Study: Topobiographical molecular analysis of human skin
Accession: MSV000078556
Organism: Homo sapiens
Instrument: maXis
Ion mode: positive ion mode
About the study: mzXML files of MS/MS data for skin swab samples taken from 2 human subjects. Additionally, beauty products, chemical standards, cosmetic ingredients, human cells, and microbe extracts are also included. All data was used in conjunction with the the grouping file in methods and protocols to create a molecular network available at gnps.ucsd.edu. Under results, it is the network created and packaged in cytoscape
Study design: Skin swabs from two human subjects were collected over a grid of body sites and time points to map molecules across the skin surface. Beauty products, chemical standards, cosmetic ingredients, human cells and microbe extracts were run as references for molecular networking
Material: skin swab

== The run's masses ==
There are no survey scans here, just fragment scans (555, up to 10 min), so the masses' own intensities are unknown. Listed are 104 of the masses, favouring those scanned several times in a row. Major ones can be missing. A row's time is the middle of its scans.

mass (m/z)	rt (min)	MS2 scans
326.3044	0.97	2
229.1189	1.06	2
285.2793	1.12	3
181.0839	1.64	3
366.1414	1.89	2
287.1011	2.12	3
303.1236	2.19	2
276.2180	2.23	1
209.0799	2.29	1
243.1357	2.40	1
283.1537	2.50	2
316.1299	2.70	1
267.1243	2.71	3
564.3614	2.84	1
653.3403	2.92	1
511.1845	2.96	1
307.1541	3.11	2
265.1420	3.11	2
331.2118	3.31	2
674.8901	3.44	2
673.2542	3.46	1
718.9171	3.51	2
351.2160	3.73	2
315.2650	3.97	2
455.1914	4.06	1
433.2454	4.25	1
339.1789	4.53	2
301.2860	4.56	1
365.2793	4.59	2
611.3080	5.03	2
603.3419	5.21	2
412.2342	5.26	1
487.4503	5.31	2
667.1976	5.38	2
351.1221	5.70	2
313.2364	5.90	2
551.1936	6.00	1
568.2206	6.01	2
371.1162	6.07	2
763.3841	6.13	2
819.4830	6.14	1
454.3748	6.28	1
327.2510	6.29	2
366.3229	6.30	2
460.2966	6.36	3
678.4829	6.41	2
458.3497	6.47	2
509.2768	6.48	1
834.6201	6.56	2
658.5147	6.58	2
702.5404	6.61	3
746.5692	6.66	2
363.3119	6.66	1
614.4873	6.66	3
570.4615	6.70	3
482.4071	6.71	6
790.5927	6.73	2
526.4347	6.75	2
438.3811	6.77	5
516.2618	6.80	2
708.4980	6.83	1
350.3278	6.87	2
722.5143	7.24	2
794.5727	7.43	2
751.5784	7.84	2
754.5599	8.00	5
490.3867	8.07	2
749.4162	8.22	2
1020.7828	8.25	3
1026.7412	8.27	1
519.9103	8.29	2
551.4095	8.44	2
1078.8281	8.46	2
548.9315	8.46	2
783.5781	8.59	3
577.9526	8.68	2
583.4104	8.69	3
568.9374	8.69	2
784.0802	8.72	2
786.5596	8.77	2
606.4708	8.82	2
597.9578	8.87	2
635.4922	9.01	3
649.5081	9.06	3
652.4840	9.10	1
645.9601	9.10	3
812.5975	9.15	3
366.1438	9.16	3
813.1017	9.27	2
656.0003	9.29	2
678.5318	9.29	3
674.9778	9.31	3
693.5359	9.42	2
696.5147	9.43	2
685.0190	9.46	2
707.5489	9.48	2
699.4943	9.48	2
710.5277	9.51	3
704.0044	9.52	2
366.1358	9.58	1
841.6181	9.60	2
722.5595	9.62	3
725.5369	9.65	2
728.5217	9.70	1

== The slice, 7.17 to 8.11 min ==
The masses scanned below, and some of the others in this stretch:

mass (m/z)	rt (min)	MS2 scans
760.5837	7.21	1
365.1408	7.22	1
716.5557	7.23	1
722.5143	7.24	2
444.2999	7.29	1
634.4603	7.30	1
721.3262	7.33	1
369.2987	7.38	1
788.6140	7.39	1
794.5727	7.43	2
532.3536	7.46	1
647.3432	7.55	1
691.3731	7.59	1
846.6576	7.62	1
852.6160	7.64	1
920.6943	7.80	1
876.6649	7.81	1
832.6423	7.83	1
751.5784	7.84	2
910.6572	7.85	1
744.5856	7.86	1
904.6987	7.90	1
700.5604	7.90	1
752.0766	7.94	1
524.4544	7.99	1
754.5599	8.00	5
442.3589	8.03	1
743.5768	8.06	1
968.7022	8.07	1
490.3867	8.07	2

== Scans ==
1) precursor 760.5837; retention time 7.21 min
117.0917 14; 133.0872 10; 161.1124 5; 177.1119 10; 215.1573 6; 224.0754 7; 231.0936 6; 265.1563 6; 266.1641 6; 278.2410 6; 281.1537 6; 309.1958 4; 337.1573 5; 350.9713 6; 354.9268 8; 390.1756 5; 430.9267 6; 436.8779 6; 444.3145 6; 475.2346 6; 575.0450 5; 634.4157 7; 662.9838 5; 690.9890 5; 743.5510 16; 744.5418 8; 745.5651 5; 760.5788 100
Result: Ion formula probably C38H82NO13+. A better scan would help confirm this.

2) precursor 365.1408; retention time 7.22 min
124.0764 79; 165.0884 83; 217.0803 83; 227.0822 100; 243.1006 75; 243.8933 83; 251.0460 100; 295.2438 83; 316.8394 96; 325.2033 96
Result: Ion formula probably C22H21O5+. May be an in-source fragment.

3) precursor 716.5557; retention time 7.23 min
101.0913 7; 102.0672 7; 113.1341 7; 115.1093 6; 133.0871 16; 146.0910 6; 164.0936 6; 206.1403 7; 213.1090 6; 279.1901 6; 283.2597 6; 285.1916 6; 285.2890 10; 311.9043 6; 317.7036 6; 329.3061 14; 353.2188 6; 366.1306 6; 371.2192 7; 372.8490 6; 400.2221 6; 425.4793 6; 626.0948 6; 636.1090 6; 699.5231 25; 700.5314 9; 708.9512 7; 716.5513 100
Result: Ion formula probably C36H78NO12+. A better scan would help confirm this.

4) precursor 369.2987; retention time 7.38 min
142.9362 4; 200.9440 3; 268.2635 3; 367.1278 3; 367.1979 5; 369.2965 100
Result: Ion formula probably C22H41O4+. A better scan would help confirm this.

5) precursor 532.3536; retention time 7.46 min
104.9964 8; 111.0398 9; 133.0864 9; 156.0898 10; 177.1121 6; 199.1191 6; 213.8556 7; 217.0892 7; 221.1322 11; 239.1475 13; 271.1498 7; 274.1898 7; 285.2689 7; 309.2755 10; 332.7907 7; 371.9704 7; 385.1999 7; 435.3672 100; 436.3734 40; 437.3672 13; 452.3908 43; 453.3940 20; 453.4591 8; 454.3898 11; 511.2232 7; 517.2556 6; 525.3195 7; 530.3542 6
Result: Ion formula probably C24H54NO9S+. A better scan would help confirm this.

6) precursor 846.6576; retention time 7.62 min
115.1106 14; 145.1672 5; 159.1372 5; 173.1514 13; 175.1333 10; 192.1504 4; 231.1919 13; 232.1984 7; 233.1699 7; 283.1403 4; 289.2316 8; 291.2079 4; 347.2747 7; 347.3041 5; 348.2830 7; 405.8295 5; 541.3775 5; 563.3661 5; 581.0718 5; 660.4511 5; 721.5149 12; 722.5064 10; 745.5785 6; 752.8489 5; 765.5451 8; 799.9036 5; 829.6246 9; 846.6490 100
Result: Ion formula probably C43H92NO14+. A better scan would help confirm this. Confidence 0.62.
Peaks:
846.6490 C43H92NO14+ (precursor)
829.6246 C43H89O14+ (NH3 lost)
745.5785 C42H81O10+
660.4511 C31H66NO13+
291.2079 C22H27+
231.1919 C13H27O3+
175.1333 C9H19O3+
173.1514 C10H21O2+
159.1372 C9H19O2+
115.1106 C7H15O+

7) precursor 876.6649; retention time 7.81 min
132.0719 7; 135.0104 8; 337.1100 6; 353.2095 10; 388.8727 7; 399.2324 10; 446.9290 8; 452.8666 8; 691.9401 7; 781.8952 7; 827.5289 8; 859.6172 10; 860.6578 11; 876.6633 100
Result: The ion is C44H94NO15+. A better scan would help confirm this.

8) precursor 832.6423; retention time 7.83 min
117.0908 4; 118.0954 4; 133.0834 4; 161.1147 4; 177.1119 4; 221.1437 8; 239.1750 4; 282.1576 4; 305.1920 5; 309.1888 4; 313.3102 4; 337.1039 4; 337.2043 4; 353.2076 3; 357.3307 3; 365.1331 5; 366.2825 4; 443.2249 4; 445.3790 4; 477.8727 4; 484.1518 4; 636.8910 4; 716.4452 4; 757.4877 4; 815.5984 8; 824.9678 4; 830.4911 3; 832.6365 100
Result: Ion formula probably C42H90NO14+. Confidence 0.85. Likely class: Organooxygen compounds. A better scan would help confirm this.
Peaks:
832.6365 C42H90NO14+ (precursor)
815.5984 C42H87O14+ (NH3 lost)
445.3790 C33H49+
443.2249 C22H35O9+
366.2825 C18H40NO6+
357.3307 C22H45O3+
353.2076 C23H29O3+
313.3102 C20H41O2+
309.1888 C14H29O7+
305.1920 C15H29O6+
177.1119 C8H17O4+
161.1147 C8H17O3+
133.0834 C6H13O3+
117.0908 C6H13O2+

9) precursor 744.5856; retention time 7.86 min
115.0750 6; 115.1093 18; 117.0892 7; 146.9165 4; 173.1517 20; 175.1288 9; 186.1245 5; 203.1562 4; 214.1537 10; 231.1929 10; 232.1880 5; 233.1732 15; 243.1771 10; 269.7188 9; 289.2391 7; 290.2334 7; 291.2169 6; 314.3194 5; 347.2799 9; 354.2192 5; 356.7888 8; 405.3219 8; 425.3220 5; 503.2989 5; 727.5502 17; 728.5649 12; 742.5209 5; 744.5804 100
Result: Ion formula probably C38H82NO12+. A better scan would help confirm this. Confidence 0.85.
Peaks:
744.5804 C38H82NO12+ (precursor)
727.5502 C38H79O12+ (NH3 lost)
503.2989 C22H47O12+
291.2169 C15H31O5+
290.2334 C15H32NO4+
233.1732 C12H25O4+
232.1880 C12H26NO3+
231.1929 C13H27O3+
173.1517 C10H21O2+
117.0892 C6H13O2+
115.1093 C7H15O+
115.0750 C6H11O2+

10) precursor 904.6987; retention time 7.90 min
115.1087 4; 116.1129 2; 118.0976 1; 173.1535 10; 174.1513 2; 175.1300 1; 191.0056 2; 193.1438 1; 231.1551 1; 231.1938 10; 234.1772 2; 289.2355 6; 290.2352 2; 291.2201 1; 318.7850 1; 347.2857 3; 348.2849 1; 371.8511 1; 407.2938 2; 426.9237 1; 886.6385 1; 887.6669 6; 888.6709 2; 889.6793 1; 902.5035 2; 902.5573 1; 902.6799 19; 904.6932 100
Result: Ion formula probably C46H98NO15+. Confidence 0.58.
Peaks:
904.6932 C46H98NO15+ (precursor)
887.6669 C46H95O15+ (NH3 lost)
289.2355 C16H33O4+
231.1938 C13H27O3+
231.1551 C12H23O4+
193.1438 C9H21O4+
175.1300 C9H19O3+
173.1535 C10H21O2+
Possible structures for C46H94O15 [M+NH4]+ (probability):
CCCCOCC(C)OCC(C)OCC(C)OCC(C)OCC(C)OCC(C)OCC(C)OCC(C)OCC(C)OCC(C)OCC(C)OCC(C)OCC(C)OCC(C)O: 0.36
CCCCOC(C)COC(C)COC(C)COC(C)COC(C)COC(C)COC(C)COC(C)COC(C)COC(C)COC(C)COC(C)COC(C)COC(C)CO: 0.14
not listed: 0.50

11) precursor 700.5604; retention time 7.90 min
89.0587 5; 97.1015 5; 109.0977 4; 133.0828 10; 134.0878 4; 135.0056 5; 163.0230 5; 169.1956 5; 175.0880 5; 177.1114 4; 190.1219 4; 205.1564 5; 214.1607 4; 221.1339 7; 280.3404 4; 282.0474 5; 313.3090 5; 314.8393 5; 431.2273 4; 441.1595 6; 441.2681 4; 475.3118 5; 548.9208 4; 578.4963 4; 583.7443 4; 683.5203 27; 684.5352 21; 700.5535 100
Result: Ion formula probably C36H78NO11+. A better scan would help confirm this.

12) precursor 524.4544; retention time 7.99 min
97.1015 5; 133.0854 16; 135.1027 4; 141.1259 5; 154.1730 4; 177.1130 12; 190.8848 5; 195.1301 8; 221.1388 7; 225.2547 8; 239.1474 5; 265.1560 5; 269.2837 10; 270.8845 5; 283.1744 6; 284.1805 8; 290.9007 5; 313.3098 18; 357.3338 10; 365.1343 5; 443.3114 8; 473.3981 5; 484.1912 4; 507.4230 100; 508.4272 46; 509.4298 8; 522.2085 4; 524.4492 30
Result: C28H62NO7+; most likely C28H58O7 as [M+NH4]+. No structure assigned. A better scan would help confirm this. Confidence 0.86.
Peaks:
524.4492 C28H62NO7+ (precursor)
507.4230 C28H59O7+ (NH3 lost)
283.1744 C12H27O7+
269.2837 C18H37O+
239.1474 C10H23O6+
225.2547 C16H33+
141.1259 C9H17O+
97.1015 C7H13+
Possible structures for C28H58O7 [M+NH4]+ (probability):
CCCCCCCCCCCCCCCCOCCOCCOCCOCCOCCOCCO: 0.42
not listed: 0.58

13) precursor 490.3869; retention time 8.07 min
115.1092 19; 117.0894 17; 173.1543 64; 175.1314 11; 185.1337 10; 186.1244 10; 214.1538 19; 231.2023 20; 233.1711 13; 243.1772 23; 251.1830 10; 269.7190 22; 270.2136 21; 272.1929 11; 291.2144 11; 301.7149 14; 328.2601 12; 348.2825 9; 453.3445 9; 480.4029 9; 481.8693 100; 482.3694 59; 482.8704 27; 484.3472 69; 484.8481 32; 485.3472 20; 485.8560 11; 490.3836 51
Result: Ion formula probably C30H52NO4+. A better scan would help confirm this. Much of the strong signal is not assigned to this ion.

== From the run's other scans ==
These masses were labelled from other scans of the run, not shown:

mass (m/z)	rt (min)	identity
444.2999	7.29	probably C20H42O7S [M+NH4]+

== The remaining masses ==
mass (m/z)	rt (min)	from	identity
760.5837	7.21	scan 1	tentatively C38H82NO13+
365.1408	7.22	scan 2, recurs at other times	tentatively C22H21O5+ (perhaps background, or a peak's tail)
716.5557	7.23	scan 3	tentatively C36H78NO12+
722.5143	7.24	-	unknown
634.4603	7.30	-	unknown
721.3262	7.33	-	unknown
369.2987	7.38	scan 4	tentatively C22H41O4+
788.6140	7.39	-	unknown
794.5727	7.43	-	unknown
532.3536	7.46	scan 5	tentatively C24H54NO9S+
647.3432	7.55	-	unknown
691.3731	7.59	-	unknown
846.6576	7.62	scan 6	tentatively C43H92NO14+
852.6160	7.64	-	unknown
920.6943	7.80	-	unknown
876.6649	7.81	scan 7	probably C44H94NO15+
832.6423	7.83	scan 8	tentatively C42H90NO14+
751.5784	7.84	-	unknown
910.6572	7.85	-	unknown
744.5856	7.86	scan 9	tentatively C38H82NO12+
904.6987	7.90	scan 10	tentatively C46H98NO15+
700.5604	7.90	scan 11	tentatively C36H78NO11+
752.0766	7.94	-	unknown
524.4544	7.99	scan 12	probably C28H58O7 [M+NH4]+
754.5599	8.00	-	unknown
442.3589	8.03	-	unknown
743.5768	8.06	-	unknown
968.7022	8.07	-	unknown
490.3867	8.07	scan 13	tentatively C30H52NO4+ (the spectrum may be mixed)